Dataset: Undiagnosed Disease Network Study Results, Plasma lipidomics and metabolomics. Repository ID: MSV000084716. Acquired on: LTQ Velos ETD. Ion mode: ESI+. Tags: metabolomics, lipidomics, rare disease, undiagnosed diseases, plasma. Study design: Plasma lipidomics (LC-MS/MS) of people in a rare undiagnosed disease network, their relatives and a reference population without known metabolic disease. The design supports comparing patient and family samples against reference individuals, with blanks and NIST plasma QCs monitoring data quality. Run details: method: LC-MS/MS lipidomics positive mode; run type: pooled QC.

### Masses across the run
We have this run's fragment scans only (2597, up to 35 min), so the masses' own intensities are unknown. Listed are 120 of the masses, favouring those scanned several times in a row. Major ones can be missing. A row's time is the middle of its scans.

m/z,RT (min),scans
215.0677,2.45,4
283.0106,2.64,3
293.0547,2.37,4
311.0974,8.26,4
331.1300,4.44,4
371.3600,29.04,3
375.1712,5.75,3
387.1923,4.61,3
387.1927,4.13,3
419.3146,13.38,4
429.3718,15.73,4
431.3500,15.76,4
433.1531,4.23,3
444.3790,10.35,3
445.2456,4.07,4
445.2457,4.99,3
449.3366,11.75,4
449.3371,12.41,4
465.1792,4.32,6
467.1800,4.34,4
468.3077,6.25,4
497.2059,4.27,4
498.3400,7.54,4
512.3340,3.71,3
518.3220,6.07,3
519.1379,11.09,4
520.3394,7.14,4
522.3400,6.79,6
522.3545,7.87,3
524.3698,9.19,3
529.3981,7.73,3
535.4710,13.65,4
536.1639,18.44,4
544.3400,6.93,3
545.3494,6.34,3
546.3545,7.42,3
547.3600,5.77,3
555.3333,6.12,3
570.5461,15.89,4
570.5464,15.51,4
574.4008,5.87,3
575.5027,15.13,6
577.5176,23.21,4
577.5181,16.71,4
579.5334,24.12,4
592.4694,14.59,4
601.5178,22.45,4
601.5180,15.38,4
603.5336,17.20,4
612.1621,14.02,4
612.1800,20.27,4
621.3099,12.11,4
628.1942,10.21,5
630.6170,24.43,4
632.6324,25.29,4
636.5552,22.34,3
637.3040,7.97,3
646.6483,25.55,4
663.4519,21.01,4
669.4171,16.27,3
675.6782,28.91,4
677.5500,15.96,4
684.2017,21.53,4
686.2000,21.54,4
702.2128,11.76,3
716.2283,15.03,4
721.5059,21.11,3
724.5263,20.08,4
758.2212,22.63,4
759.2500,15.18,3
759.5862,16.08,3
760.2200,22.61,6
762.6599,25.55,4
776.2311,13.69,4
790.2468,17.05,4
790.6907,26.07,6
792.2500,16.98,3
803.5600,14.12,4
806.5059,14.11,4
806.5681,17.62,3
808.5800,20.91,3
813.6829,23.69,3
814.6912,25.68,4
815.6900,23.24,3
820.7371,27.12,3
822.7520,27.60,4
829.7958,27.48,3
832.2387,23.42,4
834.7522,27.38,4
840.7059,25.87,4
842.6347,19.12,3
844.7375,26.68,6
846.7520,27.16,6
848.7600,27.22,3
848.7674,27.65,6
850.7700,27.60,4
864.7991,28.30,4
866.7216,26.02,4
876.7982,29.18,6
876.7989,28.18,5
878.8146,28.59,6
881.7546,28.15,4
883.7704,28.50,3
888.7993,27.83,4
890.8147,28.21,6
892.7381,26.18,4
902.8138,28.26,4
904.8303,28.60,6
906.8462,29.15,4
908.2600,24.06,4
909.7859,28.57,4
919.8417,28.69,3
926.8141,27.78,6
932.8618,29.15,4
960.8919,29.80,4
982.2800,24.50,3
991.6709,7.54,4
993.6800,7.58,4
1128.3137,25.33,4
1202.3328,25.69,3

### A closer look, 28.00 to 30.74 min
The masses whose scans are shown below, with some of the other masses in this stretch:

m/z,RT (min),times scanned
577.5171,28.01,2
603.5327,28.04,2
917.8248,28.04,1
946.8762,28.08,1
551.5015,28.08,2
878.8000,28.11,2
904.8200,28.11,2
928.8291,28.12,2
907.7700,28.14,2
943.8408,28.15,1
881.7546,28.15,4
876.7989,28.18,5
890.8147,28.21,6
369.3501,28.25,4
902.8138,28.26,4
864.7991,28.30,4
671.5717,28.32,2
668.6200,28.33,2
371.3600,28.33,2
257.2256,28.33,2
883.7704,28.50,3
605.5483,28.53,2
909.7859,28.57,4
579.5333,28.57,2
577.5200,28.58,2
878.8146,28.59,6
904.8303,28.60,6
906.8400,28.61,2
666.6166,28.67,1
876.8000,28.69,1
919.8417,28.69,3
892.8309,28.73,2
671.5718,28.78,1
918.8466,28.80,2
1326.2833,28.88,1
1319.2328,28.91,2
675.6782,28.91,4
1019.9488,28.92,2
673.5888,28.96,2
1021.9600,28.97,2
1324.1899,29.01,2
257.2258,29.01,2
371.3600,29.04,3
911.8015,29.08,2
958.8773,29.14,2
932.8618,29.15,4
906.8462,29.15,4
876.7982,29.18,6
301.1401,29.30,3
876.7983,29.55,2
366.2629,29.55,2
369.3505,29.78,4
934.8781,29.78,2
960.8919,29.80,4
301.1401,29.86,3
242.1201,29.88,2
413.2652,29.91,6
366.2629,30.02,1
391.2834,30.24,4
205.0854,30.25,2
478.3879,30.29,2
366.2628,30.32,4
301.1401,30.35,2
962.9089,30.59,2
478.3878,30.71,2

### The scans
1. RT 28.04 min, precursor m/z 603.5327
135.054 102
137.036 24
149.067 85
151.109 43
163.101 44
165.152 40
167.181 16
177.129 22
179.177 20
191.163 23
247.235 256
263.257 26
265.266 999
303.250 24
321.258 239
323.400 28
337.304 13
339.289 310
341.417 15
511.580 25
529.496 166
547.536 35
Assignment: Best ion formula, uncertain: C39H71O4+. This scan alone may not settle the call. Much of the strong signal is not assigned to this ion.

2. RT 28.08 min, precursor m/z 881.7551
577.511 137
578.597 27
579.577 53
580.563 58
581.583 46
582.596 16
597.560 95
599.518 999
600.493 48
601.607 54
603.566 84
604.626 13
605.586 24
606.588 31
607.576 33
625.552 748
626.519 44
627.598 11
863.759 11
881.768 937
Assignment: Composition C55H102NaO6+; not identified further. This scan alone may not settle the call.

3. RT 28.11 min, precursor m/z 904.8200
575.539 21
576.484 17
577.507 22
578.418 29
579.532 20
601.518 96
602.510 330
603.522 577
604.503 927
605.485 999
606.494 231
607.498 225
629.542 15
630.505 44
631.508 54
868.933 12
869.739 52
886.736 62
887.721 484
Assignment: Best ion formula, uncertain: C57H108NO6+. The selected precursor is its M+2 isotope peak.

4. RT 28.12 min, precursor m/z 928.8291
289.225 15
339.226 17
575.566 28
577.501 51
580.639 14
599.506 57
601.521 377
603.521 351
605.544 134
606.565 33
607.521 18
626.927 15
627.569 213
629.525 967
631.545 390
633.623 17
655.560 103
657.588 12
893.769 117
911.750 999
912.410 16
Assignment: Composition C59H110NO6+; not identified further. Much of the strong signal is not assigned to this ion.

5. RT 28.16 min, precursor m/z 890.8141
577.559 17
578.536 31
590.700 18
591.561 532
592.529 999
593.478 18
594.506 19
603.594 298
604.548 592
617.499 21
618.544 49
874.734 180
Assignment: Best ion formula, uncertain: C56H108NO6+.

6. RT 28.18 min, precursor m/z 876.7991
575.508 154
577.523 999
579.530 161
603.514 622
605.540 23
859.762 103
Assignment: Composition C55H106NO6+; not identified further.

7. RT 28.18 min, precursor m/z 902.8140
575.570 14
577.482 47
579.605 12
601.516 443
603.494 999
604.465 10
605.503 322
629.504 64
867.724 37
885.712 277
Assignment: Best ion formula, uncertain: C57H108NO6+. This scan alone may not settle the call.

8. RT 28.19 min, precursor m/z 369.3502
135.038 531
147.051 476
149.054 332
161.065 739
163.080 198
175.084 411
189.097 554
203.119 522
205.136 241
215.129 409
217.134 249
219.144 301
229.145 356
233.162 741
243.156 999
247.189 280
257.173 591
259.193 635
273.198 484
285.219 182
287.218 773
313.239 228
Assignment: Composition C27H45+; not identified further. This scan alone may not settle the call. Much of the strong signal is not assigned to this ion.

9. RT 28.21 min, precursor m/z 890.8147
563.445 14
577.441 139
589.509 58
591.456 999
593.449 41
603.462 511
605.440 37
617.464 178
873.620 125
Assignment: Best ion formula, uncertain: C56H108NO6+. This scan alone may not settle the call. Much of the strong signal is not assigned to this ion.

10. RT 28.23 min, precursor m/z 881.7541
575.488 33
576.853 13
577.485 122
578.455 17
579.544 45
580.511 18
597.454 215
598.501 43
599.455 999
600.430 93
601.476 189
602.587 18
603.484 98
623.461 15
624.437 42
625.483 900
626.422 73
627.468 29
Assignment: Composition C55H102NaO6+; not identified further. This scan alone may not settle the call.

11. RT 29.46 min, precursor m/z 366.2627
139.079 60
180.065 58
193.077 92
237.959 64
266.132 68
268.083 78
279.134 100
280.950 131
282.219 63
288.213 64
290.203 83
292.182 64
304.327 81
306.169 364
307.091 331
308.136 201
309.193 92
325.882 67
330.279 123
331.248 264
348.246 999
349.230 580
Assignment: Best ion formula, uncertain: C21H36NO4+. Much of the strong signal is not assigned to this ion.

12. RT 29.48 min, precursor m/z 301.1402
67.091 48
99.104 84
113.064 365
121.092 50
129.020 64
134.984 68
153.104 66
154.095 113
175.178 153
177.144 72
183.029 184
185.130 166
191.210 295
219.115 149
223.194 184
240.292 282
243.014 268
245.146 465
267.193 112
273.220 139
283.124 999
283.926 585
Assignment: Best ion formula, uncertain: C16H22NaO4+. This scan alone may not settle the call.

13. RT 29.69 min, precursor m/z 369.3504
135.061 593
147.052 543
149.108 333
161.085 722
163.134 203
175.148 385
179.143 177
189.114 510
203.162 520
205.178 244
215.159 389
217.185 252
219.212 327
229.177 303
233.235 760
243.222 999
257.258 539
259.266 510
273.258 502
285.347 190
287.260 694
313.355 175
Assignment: Composition C27H45+; not identified further. This scan alone may not settle the call. Much of the strong signal is not assigned to this ion.

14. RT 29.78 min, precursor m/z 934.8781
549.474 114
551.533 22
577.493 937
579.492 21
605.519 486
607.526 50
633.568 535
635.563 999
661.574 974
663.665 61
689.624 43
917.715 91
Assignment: Composition C59H116NO6+; not identified further. This scan alone may not settle the call. Much of the strong signal is not assigned to this ion.

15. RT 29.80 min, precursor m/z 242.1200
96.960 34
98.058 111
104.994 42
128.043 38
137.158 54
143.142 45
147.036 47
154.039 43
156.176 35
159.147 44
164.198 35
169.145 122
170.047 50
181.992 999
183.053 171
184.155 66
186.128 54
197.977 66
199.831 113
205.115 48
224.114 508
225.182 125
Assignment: Best ion formula, uncertain: C12H20NO2S+. This scan alone may not settle the call. Much of the strong signal is not assigned to this ion.

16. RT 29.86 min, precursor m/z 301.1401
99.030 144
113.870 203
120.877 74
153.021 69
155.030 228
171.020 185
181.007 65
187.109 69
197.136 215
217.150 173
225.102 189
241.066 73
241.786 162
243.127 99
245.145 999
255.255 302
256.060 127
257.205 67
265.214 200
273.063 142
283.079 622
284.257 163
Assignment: Best ion formula, uncertain: C16H22NaO4+. This scan alone may not settle the call.

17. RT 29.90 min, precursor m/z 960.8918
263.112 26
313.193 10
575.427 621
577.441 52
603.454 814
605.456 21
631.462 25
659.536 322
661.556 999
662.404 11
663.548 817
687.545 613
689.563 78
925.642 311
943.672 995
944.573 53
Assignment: Composition C61H118NO6+; not identified further. This scan alone may not settle the call. Much of the strong signal is not assigned to this ion.

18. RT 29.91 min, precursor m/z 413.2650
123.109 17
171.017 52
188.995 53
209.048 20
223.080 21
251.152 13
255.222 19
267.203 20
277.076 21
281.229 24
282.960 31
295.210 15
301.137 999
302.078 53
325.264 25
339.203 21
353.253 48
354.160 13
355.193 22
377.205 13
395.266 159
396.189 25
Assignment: Best ion formula, uncertain: C24H38NaO4+. Much of the strong signal is not assigned to this ion.

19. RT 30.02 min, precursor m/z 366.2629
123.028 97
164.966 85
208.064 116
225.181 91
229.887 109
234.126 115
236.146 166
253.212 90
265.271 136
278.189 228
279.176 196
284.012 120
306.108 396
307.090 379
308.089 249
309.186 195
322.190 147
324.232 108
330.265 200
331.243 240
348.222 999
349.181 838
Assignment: Best ion formula, uncertain: C21H36NO4+. Much of the strong signal is not assigned to this ion.

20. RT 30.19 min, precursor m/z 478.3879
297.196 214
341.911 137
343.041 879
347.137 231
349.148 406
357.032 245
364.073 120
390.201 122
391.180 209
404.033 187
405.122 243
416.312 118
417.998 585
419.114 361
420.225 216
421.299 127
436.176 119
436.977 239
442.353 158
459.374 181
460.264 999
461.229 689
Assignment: Best ion formula, uncertain: C29H52NO4+. Much of the strong signal is not assigned to this ion.

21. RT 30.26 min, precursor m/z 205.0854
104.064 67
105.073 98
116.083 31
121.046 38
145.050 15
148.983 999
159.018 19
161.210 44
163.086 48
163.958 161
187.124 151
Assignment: Best ion formula, uncertain: C12H13O3+. This scan alone may not settle the call. Much of the strong signal is not assigned to this ion.

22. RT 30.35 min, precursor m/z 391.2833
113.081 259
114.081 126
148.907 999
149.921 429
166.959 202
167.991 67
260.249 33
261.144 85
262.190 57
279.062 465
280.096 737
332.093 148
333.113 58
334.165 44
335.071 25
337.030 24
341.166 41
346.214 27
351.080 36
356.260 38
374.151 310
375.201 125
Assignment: Best ion formula, uncertain: C24H39O4+. Much of the strong signal is not assigned to this ion.

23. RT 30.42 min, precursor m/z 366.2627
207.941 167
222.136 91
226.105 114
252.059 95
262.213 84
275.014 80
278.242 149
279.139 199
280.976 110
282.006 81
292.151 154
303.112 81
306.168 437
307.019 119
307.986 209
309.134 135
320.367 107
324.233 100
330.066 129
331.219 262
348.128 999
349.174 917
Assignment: Best ion formula, uncertain: C21H36NO4+. Much of the strong signal is not assigned to this ion.

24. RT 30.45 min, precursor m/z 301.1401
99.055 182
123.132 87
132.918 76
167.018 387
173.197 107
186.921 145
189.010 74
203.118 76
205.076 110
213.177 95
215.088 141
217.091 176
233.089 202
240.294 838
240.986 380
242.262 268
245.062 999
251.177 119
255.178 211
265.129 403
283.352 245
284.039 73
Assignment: Best ion formula, uncertain: C16H22NaO4+. This scan alone may not settle the call.

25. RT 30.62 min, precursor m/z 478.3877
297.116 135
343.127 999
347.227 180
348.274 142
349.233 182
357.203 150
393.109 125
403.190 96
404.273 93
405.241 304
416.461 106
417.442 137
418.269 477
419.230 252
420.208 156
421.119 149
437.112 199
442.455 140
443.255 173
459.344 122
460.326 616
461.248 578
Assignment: Best ion formula, uncertain: C29H52NO4+. Much of the strong signal is not assigned to this ion.

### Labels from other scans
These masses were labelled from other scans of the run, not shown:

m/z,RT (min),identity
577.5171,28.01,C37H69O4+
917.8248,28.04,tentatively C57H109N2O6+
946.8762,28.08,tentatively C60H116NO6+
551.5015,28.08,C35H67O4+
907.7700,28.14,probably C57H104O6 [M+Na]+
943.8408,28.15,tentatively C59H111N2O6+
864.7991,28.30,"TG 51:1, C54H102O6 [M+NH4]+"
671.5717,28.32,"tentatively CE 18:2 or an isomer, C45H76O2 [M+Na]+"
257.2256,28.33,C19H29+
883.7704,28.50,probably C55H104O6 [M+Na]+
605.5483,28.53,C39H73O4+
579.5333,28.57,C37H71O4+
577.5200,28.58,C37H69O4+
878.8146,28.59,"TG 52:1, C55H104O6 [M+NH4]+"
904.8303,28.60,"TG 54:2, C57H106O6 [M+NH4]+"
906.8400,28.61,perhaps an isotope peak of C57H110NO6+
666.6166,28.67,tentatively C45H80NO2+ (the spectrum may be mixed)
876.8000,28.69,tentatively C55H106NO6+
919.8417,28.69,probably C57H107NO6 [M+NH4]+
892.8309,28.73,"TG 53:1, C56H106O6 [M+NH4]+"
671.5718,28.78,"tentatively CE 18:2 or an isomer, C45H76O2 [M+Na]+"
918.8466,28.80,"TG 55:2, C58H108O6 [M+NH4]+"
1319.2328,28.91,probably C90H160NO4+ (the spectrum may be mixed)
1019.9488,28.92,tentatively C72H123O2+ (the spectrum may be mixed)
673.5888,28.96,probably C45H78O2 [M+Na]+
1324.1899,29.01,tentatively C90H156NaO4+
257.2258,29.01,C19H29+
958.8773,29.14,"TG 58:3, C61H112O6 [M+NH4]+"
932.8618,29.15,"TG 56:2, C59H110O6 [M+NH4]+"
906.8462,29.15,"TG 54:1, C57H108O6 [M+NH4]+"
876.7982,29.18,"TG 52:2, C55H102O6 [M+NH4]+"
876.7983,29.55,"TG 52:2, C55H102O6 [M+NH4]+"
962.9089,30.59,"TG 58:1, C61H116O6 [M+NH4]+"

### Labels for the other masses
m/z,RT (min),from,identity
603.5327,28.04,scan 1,tentatively C39H71O4+ (the spectrum may be mixed)
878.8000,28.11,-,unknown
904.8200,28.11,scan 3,perhaps an isotope peak of C57H108NO6+
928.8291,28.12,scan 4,probably C59H110NO6+ (the spectrum may be mixed)
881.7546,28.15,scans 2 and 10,probably C55H102NaO6+
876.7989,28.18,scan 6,probably C55H106NO6+
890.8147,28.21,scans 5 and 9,tentatively C56H108NO6+
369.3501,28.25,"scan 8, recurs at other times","probably C27H45+ (the spectrum may be mixed) (perhaps background, or a peak's tail)"
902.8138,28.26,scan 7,tentatively C57H108NO6+
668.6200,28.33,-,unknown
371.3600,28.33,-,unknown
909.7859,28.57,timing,probably [M+Na]+ of the molecule that gives 904.8303 (TG 54:2)
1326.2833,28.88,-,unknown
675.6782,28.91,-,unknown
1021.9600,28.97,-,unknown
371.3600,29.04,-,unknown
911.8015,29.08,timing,probably [M+Na]+ of the molecule that gives 906.8462 (TG 54:1)
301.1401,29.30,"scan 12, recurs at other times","tentatively C16H22NaO4+ (perhaps background, or a peak's tail)"
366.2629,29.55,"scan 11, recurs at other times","tentatively C21H36NO4+ (the spectrum may be mixed) (perhaps background, or a peak's tail)"
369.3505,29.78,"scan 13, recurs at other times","probably C27H45+ (the spectrum may be mixed) (perhaps background, or a peak's tail)"
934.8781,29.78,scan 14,probably C59H116NO6+ (the spectrum may be mixed)
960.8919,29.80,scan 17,probably C61H118NO6+ (the spectrum may be mixed)
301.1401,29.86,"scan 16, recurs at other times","tentatively C16H22NaO4+ (perhaps background, or a peak's tail)"
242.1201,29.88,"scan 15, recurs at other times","tentatively C12H20NO2S+ (the spectrum may be mixed) (perhaps background, or a peak's tail)"
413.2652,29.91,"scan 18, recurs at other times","tentatively C24H38NaO4+ (the spectrum may be mixed) (perhaps background, or a peak's tail)"
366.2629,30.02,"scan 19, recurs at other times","tentatively C21H36NO4+ (the spectrum may be mixed) (perhaps background, or a peak's tail)"
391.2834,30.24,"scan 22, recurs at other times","tentatively C24H39O4+ (the spectrum may be mixed) (perhaps background, or a peak's tail)"
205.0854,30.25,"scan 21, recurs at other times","tentatively C12H13O3+ (the spectrum may be mixed) (perhaps background, or a peak's tail)"
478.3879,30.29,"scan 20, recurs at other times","tentatively C29H52NO4+ (the spectrum may be mixed) (perhaps background, or a peak's tail)"
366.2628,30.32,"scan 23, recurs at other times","tentatively C21H36NO4+ (the spectrum may be mixed) (perhaps background, or a peak's tail)"
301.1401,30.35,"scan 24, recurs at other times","tentatively C16H22NaO4+ (perhaps background, or a peak's tail)"
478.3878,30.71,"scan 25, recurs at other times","tentatively C29H52NO4+ (the spectrum may be mixed) (perhaps background, or a peak's tail)"

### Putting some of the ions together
- At 28.60 min, 2 masses probably come from one molecule, TG 54:2 (C57H106O6): 904.8303 [M+NH4]+ and 909.7859 [M+Na]+.
- At 29.15 min, 2 masses probably come from one molecule, TG 54:1 (C57H108O6): 906.8462 [M+NH4]+ and 911.8015 [M+Na]+.